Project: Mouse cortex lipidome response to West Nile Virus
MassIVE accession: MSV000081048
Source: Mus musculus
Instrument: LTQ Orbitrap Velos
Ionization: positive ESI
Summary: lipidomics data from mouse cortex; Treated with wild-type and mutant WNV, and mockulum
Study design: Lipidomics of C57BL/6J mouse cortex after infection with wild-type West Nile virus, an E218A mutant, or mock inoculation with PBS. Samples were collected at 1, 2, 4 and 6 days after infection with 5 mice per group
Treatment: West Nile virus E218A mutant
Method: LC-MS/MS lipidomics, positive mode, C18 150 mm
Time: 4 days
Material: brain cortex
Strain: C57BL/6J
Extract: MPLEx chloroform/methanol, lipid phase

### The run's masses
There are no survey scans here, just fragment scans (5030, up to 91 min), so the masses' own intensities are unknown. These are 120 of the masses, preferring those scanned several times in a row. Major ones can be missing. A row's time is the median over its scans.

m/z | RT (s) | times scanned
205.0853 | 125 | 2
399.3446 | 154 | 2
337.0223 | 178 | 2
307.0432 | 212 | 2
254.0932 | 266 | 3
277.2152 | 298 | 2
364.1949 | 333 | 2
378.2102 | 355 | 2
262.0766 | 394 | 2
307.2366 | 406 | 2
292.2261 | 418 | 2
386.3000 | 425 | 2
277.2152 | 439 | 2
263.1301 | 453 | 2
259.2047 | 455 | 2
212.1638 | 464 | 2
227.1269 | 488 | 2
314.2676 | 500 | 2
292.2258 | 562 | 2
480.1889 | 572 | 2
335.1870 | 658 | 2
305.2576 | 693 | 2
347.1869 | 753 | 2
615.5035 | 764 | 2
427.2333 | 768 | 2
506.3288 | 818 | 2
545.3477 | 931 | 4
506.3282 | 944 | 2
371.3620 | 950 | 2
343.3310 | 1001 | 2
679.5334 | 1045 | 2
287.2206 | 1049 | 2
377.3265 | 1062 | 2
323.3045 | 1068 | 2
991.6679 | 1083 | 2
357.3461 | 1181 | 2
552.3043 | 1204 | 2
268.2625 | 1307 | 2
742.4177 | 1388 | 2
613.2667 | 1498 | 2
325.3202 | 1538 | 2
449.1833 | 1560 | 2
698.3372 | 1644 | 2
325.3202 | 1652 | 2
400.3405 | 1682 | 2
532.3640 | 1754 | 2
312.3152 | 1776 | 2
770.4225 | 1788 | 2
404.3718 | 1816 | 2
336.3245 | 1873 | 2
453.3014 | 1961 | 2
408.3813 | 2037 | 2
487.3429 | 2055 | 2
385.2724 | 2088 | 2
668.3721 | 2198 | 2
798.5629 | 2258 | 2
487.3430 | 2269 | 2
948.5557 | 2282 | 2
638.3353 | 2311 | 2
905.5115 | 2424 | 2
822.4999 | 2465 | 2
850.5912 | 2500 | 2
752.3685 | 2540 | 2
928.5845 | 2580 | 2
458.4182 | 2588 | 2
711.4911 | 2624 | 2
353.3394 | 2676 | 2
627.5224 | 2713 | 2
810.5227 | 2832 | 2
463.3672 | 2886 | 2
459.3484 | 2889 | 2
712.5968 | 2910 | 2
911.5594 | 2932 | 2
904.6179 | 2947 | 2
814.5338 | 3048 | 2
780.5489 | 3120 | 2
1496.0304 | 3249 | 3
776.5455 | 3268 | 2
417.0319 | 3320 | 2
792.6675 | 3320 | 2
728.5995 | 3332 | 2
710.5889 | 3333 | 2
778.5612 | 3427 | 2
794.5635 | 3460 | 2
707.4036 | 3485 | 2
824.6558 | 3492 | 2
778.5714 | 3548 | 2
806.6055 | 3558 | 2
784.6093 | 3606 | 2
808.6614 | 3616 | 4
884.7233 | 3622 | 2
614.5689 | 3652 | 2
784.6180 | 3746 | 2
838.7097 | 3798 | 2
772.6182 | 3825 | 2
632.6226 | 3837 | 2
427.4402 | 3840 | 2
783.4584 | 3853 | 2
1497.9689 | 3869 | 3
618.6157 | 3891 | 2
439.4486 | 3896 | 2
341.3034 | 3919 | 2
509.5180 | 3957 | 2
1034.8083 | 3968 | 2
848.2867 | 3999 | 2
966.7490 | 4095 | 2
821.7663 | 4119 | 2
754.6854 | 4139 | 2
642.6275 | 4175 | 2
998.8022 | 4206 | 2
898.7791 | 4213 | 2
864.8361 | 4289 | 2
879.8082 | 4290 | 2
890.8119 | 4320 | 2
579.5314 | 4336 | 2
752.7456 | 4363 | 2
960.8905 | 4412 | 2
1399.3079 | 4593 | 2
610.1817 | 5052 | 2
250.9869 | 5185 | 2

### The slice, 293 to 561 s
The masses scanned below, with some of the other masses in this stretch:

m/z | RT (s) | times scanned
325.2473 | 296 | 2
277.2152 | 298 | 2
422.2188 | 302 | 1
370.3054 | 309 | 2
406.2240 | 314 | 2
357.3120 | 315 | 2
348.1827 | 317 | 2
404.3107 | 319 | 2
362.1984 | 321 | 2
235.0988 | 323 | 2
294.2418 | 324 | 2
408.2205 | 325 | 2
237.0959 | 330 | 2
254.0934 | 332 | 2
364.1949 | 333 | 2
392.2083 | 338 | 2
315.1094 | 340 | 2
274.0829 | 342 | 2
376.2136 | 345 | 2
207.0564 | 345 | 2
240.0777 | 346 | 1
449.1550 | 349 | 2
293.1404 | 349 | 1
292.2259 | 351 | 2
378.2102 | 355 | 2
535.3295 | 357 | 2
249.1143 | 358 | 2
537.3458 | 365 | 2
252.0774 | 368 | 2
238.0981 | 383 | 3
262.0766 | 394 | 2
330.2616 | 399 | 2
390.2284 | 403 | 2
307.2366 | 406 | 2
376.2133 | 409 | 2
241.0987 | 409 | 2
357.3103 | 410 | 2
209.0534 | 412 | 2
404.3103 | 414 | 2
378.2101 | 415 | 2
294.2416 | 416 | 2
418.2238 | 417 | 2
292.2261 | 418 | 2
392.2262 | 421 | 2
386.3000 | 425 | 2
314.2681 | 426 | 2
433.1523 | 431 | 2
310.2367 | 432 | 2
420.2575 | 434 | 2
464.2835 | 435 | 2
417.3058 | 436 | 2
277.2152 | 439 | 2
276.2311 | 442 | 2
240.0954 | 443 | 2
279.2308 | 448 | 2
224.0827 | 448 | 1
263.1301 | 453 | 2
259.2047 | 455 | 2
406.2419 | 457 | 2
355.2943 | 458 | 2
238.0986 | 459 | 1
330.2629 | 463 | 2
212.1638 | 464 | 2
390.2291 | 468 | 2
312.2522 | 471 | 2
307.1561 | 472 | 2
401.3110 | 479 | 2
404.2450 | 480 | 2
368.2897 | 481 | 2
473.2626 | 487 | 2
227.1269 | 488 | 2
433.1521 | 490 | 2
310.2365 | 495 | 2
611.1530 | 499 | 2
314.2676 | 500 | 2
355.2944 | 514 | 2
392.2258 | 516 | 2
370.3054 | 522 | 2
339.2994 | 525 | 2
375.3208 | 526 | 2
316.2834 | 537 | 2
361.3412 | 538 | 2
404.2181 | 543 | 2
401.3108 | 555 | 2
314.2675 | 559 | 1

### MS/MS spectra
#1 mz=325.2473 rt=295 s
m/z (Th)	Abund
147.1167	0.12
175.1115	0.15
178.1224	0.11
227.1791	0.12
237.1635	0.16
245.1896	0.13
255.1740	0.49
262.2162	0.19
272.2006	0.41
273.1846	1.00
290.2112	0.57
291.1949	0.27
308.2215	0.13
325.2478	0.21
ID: Losses from the precursor: NH3 to 308.2215, H2O + NH3 to 290.2112. Candidate ion formulas, none certain: C18H33N2O3+, score 0.83. The first would be C18H32N2O3 as [M+H]+. If C18H33N2O3+: peaks explained: 308.2215 C18H30NO3+, 290.2112 C18H28NO2+, 272.2006 C18H26NO+, 262.2162 C17H28NO+, 245.1896 C17H25O+, 227.1791 C17H23+, 178.1224 C11H16NO+, 175.1115 C12H15O+, 147.1167 C11H15+. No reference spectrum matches.

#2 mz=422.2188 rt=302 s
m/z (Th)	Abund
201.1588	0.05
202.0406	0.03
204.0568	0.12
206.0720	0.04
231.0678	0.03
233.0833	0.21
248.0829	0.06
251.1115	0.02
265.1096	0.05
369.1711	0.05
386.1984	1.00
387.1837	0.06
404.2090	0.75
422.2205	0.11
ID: Losses from the precursor: H2O to 404.2090, 2 H2O to 386.1984. Candidate ion formulas, none certain: C19H36NO7S+, score 0.37. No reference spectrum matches.

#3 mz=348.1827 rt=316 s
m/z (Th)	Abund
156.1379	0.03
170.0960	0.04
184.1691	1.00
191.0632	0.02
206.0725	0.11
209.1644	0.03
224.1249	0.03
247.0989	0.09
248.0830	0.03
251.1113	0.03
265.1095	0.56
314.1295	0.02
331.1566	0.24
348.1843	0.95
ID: Best ion formula, uncertain: C19H27ClN3O+.
Peak formulas, by exact mass: m/z 348.1843 C19H27ClN3O+ (precursor); m/z 331.1566 C19H24ClN2O+ (NH3 lost); m/z 265.1095 C14H18ClN2O+ (C5H9N lost); m/z 247.0989 C14H16ClN2+; m/z 206.0725 C12H13ClN+; m/z 184.1691 C11H22NO+

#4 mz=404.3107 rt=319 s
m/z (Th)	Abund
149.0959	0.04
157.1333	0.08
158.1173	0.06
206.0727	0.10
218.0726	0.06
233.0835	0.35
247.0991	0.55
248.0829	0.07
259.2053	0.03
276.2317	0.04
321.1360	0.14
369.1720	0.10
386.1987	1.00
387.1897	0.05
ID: By mass alone: 158.1173 C8H16NO2+, 157.1333 C8H17N2O+. Formula: undetermined. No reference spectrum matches.

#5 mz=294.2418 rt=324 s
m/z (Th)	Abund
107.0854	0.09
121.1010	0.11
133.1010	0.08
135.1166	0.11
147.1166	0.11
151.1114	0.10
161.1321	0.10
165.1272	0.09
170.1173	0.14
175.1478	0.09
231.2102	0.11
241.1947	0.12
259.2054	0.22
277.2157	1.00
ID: The ion is C18H32NO2+.
Peak formulas, by exact mass: m/z 277.2157 C18H29O2+ (NH3 lost); m/z 259.2054 C18H27O+ (H2O + NH3 lost); m/z 241.1947 C18H25+ (2 H2O + NH3 lost); m/z 231.2102 C17H27+ (CH5NO2 lost); m/z 175.1478 C13H19+; m/z 170.1173 C9H16NO2+; m/z 165.1272 C11H17O+; m/z 161.1321 C12H17+; m/z 151.1114 C10H15O+; m/z 147.1166 C11H15+; m/z 135.1166 C10H15+; m/z 133.1010 C10H13+; m/z 121.1010 C9H13+; m/z 107.0854 C8H11+

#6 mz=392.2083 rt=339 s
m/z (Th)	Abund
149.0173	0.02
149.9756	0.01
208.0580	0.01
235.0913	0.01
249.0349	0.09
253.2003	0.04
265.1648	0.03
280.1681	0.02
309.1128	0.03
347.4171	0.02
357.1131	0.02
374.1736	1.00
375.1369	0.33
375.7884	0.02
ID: The ion is C21H31ClN3O2+. This scan alone may not settle the call.
Peak formulas, by exact mass: m/z 374.1736 C21H27ClN2O2+•

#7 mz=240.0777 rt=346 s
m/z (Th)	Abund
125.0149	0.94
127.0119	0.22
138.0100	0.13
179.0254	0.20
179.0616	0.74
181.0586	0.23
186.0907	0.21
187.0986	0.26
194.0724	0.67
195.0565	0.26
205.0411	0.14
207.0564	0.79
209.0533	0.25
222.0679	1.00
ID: The ion is C12H15ClNO2+.
Peak formulas, by exact mass: m/z 222.0679 C12H13ClNO+ (H2O lost); m/z 205.0411 C12H10ClO+ (H2O + NH3 lost); m/z 195.0565 C11H12ClO+ (CH3NO lost); m/z 194.0724 C11H13ClN+ (CH2O2 lost); m/z 187.0986 C12H13NO+•; m/z 186.0907 C12H12NO+; m/z 179.0616 C11H12Cl+ (CH3NO2 lost); m/z 179.0254 C10H8ClO+ (C2H7NO lost); m/z 138.0100 C7H5ClN+; m/z 125.0149 C7H6Cl+

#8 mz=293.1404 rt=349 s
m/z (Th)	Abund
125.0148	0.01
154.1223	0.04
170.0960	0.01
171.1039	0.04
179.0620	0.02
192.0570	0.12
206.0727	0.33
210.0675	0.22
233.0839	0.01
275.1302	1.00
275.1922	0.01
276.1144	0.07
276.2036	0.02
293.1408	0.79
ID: Likely formula C16H21ClN2O ([M+H]+, ion C16H22ClN2O+).
Peak formulas, by exact mass: m/z 293.1408 C16H22ClN2O+ (precursor); m/z 276.1144 C16H19ClNO+ (NH3 lost); m/z 275.1302 C16H20ClN2+ (H2O lost); m/z 210.0675 C11H13ClNO+ (C5H9N lost); m/z 206.0727 C12H13ClN+ (C4H9NO lost); m/z 192.0570 C11H11ClN+

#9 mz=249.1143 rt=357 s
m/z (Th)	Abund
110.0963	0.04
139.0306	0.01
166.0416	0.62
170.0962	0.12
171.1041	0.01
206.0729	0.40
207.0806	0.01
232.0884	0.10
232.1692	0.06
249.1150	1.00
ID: The ion is C14H18ClN2+.
Peak formulas, by exact mass: m/z 249.1150 C14H18ClN2+ (precursor); m/z 232.0884 C14H15ClN+ (NH3 lost); m/z 206.0729 C12H13ClN+ (C2H5N lost); m/z 170.0962 C12H12N+ (C2H6ClN lost); m/z 166.0416 C9H9ClN+ (C5H9N lost); m/z 110.0963 C7H12N+

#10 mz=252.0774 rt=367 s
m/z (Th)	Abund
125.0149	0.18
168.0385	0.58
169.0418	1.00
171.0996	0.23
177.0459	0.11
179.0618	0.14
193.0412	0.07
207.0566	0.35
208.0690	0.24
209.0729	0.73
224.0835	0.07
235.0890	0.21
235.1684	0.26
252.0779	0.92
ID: Best ion formula, uncertain: C13H15ClNO2+. This scan alone may not settle the call.
Peak formulas, by exact mass: m/z 252.0779 C13H15ClNO2+ (precursor); m/z 224.0835 C12H15ClNO+ (CO lost); m/z 209.0729 C12H14ClO+ (HNCO lost); m/z 207.0566 C12H12ClO+ (CH3NO lost); m/z 193.0412 C11H10ClO+ (C2H5NO lost); m/z 179.0618 C11H12Cl+ (C2H3NO2 lost); m/z 177.0459 C11H10Cl+ (C2H5NO2 lost); m/z 169.0418 C9H10ClO+ (C4H5NO lost); m/z 125.0149 C7H6Cl+

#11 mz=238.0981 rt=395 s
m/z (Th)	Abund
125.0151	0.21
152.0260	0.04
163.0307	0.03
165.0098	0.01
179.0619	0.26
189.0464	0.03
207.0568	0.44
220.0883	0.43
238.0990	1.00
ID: [M+H]+ of Ketamine (C13H16ClNO); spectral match. c1ccc(Cl)c(C2(NC)CCCCC2=O)c1.
Peak formulas, by exact mass: m/z 238.0990 C13H17ClNO+ (precursor); m/z 220.0883 C13H15ClN+ (H2O lost); m/z 207.0568 C12H12ClO+ (CH5N lost); m/z 189.0464 C12H10Cl+; m/z 179.0619 C11H12Cl+ (C2H5NO lost); m/z 163.0307 C10H8Cl+ (C3H9NO lost); m/z 152.0260 C8H7ClN+ (C5H10O lost); m/z 125.0151 C7H6Cl+ chlorobenzyl

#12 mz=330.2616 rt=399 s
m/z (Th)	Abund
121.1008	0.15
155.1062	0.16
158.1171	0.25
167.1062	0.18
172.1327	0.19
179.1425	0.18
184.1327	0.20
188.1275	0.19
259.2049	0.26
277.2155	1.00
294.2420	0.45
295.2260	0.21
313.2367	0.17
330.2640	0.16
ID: The ion is C18H36NO4+.
Peak formulas, by exact mass: m/z 330.2640 C18H36NO4+ (precursor); m/z 313.2367 C18H33O4+ (NH3 lost); m/z 295.2260 C18H31O3+ (H2O + NH3 lost); m/z 294.2420 C18H32NO2+ (2 H2O lost); m/z 277.2155 C18H29O2+ (2 H2O + NH3 lost); m/z 259.2049 C18H27O+; m/z 188.1275 C9H18NO3+; m/z 184.1327 C10H18NO2+; m/z 179.1425 C12H19O+; m/z 172.1327 C9H18NO2+; m/z 167.1062 C10H15O2+; m/z 158.1171 C8H16NO2+; m/z 155.1062 C9H15O2+; m/z 121.1008 C9H13+

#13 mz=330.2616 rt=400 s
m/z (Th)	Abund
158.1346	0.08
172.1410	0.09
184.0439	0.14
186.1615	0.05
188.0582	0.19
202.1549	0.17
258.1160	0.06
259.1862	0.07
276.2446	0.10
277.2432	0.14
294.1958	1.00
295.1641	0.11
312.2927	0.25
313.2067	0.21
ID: The ion is C18H36NO4+. This scan alone may not settle the call. Some main peaks are unassigned, so the spectrum may be mixed.

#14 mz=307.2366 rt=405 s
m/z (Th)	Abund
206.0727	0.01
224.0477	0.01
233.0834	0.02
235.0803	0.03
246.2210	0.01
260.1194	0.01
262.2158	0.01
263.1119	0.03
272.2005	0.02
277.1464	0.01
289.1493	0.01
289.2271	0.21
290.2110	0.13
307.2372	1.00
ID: The ion is C18H31N2O2+.
Peak formulas, by exact mass: m/z 307.2372 C18H31N2O2+ (precursor); m/z 290.2110 C18H28NO2+ (NH3 lost); m/z 289.2271 C18H29N2O+ (H2O lost); m/z 272.2005 C18H26NO+ (H2O + NH3 lost); m/z 262.2158 C17H28NO+ (CH3NO lost); m/z 246.2210 C17H28N+ (CH3NO2 lost)

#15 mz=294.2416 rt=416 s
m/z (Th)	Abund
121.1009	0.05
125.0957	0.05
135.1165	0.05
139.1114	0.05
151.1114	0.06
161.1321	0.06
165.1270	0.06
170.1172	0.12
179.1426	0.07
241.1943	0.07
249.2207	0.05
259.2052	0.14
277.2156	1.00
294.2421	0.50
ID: The ion is C18H32NO2+.
Peak formulas, by exact mass: m/z 294.2421 C18H32NO2+ (precursor); m/z 277.2156 C18H29O2+ (NH3 lost); m/z 259.2052 C18H27O+ (H2O + NH3 lost); m/z 249.2207 C17H29O+ (CH3NO lost); m/z 241.1943 C18H25+ (2 H2O + NH3 lost); m/z 179.1426 C12H19O+; m/z 170.1172 C9H16NO2+; m/z 165.1270 C11H17O+; m/z 161.1321 C12H17+; m/z 151.1114 C10H15O+; m/z 139.1114 C9H15O+; m/z 135.1165 C10H15+; m/z 125.0957 C8H13O+; m/z 121.1009 C9H13+

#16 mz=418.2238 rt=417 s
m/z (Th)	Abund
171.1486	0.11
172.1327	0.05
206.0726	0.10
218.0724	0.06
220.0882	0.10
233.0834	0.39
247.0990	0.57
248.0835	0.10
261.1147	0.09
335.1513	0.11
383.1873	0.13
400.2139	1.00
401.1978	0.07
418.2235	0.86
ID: Likely formula C23H32ClN3O2 ([M+H]+, ion C23H33ClN3O2+).
Peak formulas, by exact mass: m/z 418.2235 C23H33ClN3O2+ (precursor); m/z 401.1978 C23H30ClN2O2+ (NH3 lost); m/z 400.2139 C23H31ClN3O+ (H2O lost); m/z 383.1873 C23H28ClN2O+ (H2O + NH3 lost); m/z 335.1513 C18H24ClN2O2+ (C5H9N lost); m/z 261.1147 C15H18ClN2+; m/z 248.0835 C14H15ClNO+; m/z 247.0990 C14H16ClN2+; m/z 233.0834 C13H14ClN2+; m/z 220.0882 C13H15ClN+; m/z 218.0724 C13H13ClN+; m/z 206.0726 C12H13ClN+; m/z 172.1327 C9H18NO2+; m/z 171.1486 C9H19N2O+

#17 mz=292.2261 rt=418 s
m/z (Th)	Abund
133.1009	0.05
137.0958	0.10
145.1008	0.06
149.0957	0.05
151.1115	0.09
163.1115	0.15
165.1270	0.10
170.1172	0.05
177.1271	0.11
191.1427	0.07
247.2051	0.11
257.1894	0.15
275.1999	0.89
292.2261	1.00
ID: The ion is C18H30NO2+.
Peak formulas, by exact mass: m/z 292.2261 C18H30NO2+ (precursor); m/z 275.1999 C18H27O2+ (NH3 lost); m/z 257.1894 C18H25O+ (H2O + NH3 lost); m/z 247.2051 C17H27O+ (CH3NO lost); m/z 191.1427 C13H19O+; m/z 177.1271 C12H17O+; m/z 170.1172 C9H16NO2+; m/z 165.1270 C11H17O+; m/z 163.1115 C11H15O+; m/z 151.1115 C10H15O+; m/z 149.0957 C10H13O+; m/z 145.1008 C11H13+; m/z 137.0958 C9H13O+; m/z 133.1009 C10H13+

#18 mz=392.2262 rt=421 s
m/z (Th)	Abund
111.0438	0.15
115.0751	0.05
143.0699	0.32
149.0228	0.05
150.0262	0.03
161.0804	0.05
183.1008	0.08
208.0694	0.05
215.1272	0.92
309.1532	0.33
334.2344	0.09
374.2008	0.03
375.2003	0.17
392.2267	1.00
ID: Likely formula C18H30O8 ([M+NH4]+, ion C18H34NO8+).
Peak formulas, by exact mass: m/z 392.2267 C18H34NO8+ (precursor); m/z 375.2003 C18H31O8+ (NH3 lost); m/z 309.1532 C13H25O8+ (C5H9N lost); m/z 215.1272 C11H19O4+; m/z 183.1008 C10H15O3+; m/z 161.0804 C7H13O4+; m/z 149.0228 C8H5O3+; m/z 143.0699 C7H11O3+; m/z 115.0751 C6H11O2+; m/z 111.0438 C6H7O2+

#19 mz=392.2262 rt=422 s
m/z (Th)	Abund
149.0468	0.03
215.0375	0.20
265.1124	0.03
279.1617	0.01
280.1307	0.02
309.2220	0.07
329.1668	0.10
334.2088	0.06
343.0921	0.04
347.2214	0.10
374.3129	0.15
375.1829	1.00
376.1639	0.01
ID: The ion is C18H34NO8+. This scan alone may not settle the call. Some main peaks are unassigned, so the spectrum may be mixed.

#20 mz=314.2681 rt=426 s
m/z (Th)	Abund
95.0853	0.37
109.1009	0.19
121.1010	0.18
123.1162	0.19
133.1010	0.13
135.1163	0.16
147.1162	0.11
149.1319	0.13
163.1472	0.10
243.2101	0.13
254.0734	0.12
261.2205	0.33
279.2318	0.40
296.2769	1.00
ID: The ion is C18H36NO3+.
Peak formulas, by exact mass: m/z 279.2318 C18H31O2+ (H2O + NH3 lost); m/z 261.2205 C18H29O+ (2 H2O + NH3 lost); m/z 243.2101 C18H27+; m/z 163.1472 C12H19+; m/z 149.1319 C11H17+; m/z 147.1162 C11H15+; m/z 135.1163 C10H15+; m/z 133.1010 C10H13+; m/z 123.1162 C9H15+; m/z 121.1010 C9H13+; m/z 109.1009 C8H13+; m/z 95.0853 C7H11+

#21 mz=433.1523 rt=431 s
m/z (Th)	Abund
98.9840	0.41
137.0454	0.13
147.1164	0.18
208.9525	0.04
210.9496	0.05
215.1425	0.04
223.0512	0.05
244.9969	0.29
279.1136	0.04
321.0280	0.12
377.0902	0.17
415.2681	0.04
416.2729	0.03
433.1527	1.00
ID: Losses from the precursor: C4H8 to 377.0902. By mass alone: 147.1164 C11H15+, 137.0454 C5H5N4O+. Formula: undetermined. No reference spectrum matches.

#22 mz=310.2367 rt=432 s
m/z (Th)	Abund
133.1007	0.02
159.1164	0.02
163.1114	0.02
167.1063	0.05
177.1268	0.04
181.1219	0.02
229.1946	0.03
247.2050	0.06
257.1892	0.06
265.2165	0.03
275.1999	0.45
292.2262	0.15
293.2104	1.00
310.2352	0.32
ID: The ion is C18H32NO3+.
Peak formulas, by exact mass: m/z 310.2352 C18H32NO3+ (precursor); m/z 293.2104 C18H29O3+ (NH3 lost); m/z 292.2262 C18H30NO2+ (H2O lost); m/z 275.1999 C18H27O2+ (H2O + NH3 lost); m/z 257.1892 C18H25O+ (2 H2O + NH3 lost); m/z 247.2050 C17H27O+ (CH5NO2 lost); m/z 167.1063 C10H15O2+

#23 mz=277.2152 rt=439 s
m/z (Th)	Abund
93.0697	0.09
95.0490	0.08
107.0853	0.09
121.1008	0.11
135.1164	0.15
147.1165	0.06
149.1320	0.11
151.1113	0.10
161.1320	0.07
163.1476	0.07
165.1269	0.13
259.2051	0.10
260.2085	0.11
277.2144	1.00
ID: The ion is C18H29O2+.
Peak formulas, by exact mass: m/z 277.2144 C18H29O2+ (precursor); m/z 259.2051 C18H27O+ (H2O lost); m/z 165.1269 C11H17O+; m/z 163.1476 C12H19+; m/z 161.1320 C12H17+; m/z 151.1113 C10H15O+; m/z 149.1320 C11H17+; m/z 147.1165 C11H15+; m/z 135.1164 C10H15+; m/z 121.1008 C9H13+; m/z 107.0853 C8H11+; m/z 95.0490 C6H7O+; m/z 93.0697 C7H9+

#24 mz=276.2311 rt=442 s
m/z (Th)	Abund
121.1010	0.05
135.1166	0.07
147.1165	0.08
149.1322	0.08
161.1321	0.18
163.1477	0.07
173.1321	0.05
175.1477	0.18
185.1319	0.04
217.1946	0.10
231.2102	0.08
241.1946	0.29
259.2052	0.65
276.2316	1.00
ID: The ion is C18H30NO+.
Peak formulas, by exact mass: m/z 276.2316 C18H30NO+ (precursor); m/z 259.2052 C18H27O+ (NH3 lost); m/z 241.1946 C18H25+ (H2O + NH3 lost); m/z 231.2102 C17H27+ (CH3NO lost); m/z 217.1946 C16H25+ (C2H5NO lost); m/z 175.1477 C13H19+; m/z 173.1321 C13H17+; m/z 163.1477 C12H19+; m/z 161.1321 C12H17+; m/z 149.1322 C11H17+; m/z 147.1165 C11H15+; m/z 135.1166 C10H15+; m/z 121.1010 C9H13+

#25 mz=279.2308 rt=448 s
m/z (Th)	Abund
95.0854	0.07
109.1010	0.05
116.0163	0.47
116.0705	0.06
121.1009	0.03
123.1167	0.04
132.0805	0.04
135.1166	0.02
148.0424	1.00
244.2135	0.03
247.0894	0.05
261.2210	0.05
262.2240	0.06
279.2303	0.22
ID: The ion is C18H31O2+. This scan alone may not settle the call.

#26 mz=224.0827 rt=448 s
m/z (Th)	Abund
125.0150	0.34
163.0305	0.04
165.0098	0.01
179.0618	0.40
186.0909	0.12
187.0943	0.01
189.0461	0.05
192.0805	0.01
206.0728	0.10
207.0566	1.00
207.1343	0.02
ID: The ion is C12H15ClNO+.
Peak formulas, by exact mass: m/z 207.0566 C12H12ClO+ (NH3 lost); m/z 206.0728 C12H13ClN+ (H2O lost); m/z 189.0461 C12H10Cl+ (H2O + NH3 lost); m/z 179.0618 C11H12Cl+ (CH3NO lost); m/z 125.0150 C7H6Cl+ (C5H9NO lost)

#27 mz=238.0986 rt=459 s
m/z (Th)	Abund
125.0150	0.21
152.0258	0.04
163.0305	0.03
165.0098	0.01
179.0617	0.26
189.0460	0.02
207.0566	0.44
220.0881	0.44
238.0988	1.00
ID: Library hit: Ketamine; C13H16ClNO; [M+H]+; CNC1(c2ccccc2Cl)CCCCC1=O.
Peak formulas, by exact mass: m/z 238.0988 C13H17ClNO+ (precursor); m/z 220.0881 C13H15ClN+ (H2O lost); m/z 207.0566 C12H12ClO+ (CH5N lost); m/z 189.0460 C12H10Cl+; m/z 179.0617 C11H12Cl+ (C2H5NO lost); m/z 163.0305 C10H8Cl+ (C3H9NO lost); m/z 152.0258 C8H7ClN+ (C5H10O lost); m/z 125.0150 C7H6Cl+ chlorobenzyl

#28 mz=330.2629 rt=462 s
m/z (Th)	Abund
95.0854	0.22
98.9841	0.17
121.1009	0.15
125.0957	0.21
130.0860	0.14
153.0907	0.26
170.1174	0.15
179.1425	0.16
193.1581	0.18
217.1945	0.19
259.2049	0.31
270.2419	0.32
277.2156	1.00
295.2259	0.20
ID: The ion is C18H36NO4+.
Peak formulas, by exact mass: m/z 295.2259 C18H31O3+ (H2O + NH3 lost); m/z 277.2156 C18H29O2+ (2 H2O + NH3 lost); m/z 270.2419 C16H32NO2+ (C2H4O2 lost); m/z 259.2049 C18H27O+; m/z 217.1945 C16H25+; m/z 179.1425 C12H19O+; m/z 170.1174 C9H16NO2+; m/z 153.0907 C9H13O2+; m/z 125.0957 C8H13O+; m/z 121.1009 C9H13+; m/z 95.0854 C7H11+

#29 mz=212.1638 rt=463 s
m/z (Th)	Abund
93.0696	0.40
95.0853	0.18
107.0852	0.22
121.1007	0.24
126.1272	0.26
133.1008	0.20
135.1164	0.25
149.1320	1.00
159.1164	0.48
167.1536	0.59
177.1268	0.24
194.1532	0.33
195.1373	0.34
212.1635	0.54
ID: The ion is C12H22NO2+.
Peak formulas, by exact mass: m/z 212.1635 C12H22NO2+ (precursor); m/z 195.1373 C12H19O2+ (NH3 lost); m/z 194.1532 C12H20NO+ (H2O lost); m/z 177.1268 C12H17O+ (H2O + NH3 lost); m/z 159.1164 C12H15+ (2 H2O + NH3 lost); m/z 149.1320 C11H17+ (CH5NO2 lost); m/z 135.1164 C10H15+ (C2H7NO2 lost); m/z 133.1008 C10H13+; m/z 126.1272 C8H16N+ (C4H6O2 lost); m/z 121.1007 C9H13+ (C3H9NO2 lost); m/z 107.0852 C8H11+; m/z 95.0853 C7H11+; m/z 93.0696 C7H9+

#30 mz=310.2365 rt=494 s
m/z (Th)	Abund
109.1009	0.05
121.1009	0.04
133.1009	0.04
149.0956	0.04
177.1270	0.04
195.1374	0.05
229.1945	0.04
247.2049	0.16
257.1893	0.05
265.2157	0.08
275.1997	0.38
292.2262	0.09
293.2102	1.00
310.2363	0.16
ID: The ion is C18H32NO3+.
Peak formulas, by exact mass: m/z 310.2363 C18H32NO3+ (precursor); m/z 293.2102 C18H29O3+ (NH3 lost); m/z 292.2262 C18H30NO2+ (H2O lost); m/z 275.1997 C18H27O2+ (H2O + NH3 lost); m/z 265.2157 C17H29O2+ (CH3NO lost); m/z 257.1893 C18H25O+ (2 H2O + NH3 lost); m/z 247.2049 C17H27O+ (CH5NO2 lost); m/z 195.1374 C12H19O2+; m/z 121.1009 C9H13+; m/z 109.1009 C8H13+

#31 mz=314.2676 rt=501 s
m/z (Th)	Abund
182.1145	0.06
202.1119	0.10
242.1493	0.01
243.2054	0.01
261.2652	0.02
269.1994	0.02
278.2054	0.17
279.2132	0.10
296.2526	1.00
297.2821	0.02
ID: Best ion formula, uncertain: C18H36NO3+.

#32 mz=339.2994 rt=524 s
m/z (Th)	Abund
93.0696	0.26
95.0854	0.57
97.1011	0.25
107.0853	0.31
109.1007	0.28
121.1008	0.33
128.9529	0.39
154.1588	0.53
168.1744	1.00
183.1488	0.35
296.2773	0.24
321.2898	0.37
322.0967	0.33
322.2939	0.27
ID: Best ion formula, uncertain: C20H39N2O2+.
Peak formulas, by exact mass: m/z 321.2898 C20H37N2O+ (H2O lost); m/z 183.1488 C10H19N2O+; m/z 168.1744 C11H22N+; m/z 154.1588 C10H20N+; m/z 121.1008 C9H13+; m/z 109.1007 C8H13+; m/z 107.0853 C8H11+; m/z 97.1011 C7H13+; m/z 95.0854 C7H11+; m/z 93.0696 C7H9+

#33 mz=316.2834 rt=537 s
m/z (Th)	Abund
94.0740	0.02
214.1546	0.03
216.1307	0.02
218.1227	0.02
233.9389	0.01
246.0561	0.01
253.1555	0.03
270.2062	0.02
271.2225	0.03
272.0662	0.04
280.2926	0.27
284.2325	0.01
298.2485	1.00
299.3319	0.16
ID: The ion is C18H38NO3+.

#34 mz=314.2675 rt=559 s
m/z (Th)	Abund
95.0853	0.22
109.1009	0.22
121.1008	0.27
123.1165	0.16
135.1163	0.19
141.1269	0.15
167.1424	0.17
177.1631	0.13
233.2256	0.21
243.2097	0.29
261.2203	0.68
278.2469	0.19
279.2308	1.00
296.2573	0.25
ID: Level 3: related to FA 18:2;O, with +H3N (+17.0265 Da). (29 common, 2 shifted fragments) Ion formula C18H36NO3+. The scaffold is a hypothesis.
Peak formulas, by exact mass: m/z 296.2573 C18H34NO2+ (H2O lost); m/z 279.2308 C18H31O2+ (H2O + NH3 lost); m/z 278.2469 C18H32NO+ (2 H2O lost); m/z 261.2203 C18H29O+ (2 H2O + NH3 lost); m/z 243.2097 C18H27+; m/z 233.2256 C17H29+; m/z 167.1424 C11H19O+; m/z 135.1163 C10H15+; m/z 123.1165 C9H15+; m/z 121.1008 C9H13+; m/z 109.1009 C8H13+; m/z 95.0853 C7H11+

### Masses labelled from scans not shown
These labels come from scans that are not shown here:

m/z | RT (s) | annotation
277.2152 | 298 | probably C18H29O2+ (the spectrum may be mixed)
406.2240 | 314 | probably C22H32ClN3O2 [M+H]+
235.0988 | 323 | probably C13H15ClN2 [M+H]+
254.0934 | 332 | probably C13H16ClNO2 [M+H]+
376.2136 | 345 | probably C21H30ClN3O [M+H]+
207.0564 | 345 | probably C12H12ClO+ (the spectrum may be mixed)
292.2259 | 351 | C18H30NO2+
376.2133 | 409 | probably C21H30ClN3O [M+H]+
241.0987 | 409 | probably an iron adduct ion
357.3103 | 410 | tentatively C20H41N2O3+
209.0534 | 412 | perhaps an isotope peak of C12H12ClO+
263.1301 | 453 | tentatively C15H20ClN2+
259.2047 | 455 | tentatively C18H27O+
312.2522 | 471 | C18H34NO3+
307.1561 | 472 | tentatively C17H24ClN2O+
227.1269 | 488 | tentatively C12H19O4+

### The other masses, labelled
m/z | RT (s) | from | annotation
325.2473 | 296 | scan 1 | unassigned
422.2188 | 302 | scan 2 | unassigned
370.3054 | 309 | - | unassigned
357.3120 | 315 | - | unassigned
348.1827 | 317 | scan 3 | tentatively C19H27ClN3O+
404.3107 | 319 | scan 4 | unassigned
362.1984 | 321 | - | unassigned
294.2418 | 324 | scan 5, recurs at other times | C18H32NO2+ (perhaps background, or a peak's tail)
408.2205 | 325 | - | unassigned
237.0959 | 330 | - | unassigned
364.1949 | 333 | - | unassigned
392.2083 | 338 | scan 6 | probably C21H31ClN3O2+
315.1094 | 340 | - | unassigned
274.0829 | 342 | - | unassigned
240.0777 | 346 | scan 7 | C12H15ClNO2+
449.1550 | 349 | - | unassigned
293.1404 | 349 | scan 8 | probably C16H21ClN2O [M+H]+
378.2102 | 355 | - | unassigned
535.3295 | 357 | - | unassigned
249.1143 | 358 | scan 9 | C14H18ClN2+
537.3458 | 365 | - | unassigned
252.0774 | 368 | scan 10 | tentatively C13H15ClNO2+
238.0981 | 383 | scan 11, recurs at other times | putatively Ketamine, C13H16ClNO [M+H]+ (perhaps background, or a peak's tail)
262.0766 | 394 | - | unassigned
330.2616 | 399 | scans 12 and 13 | C18H36NO4+
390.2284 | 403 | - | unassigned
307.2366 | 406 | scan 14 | C18H31N2O2+
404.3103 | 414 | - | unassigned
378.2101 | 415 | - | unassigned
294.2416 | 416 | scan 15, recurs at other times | C18H32NO2+ (perhaps background, or a peak's tail)
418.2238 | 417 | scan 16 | probably C23H32ClN3O2 [M+H]+
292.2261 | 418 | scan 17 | C18H30NO2+
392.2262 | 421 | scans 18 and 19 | probably C18H30O8 [M+NH4]+
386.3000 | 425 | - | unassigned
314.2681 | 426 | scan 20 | C18H36NO3+
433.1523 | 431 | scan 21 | unassigned
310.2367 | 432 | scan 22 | C18H32NO3+
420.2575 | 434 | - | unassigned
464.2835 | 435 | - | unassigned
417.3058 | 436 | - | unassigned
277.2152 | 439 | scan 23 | C18H29O2+
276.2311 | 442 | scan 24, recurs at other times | C18H30NO+ (perhaps background, or a peak's tail)
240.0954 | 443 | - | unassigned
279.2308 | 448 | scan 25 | probably C18H31O2+
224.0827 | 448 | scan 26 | C12H15ClNO+
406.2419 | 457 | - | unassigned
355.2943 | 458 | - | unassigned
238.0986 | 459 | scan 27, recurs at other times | putatively Ketamine, C13H16ClNO [M+H]+ (perhaps background, or a peak's tail)
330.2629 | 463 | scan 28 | C18H36NO4+
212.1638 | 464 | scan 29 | C12H22NO2+
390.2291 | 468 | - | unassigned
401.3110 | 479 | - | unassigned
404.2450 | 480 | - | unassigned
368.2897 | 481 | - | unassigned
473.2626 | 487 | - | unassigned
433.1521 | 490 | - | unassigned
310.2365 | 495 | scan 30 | C18H32NO3+
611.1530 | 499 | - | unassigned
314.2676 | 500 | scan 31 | tentatively C18H36NO3+
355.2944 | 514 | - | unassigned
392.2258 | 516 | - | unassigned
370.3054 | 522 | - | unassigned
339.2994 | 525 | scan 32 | tentatively C20H39N2O2+
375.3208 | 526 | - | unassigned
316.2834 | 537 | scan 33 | C18H38NO3+
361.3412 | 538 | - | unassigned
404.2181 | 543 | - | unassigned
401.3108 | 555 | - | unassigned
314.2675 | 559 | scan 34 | C18H36NO3+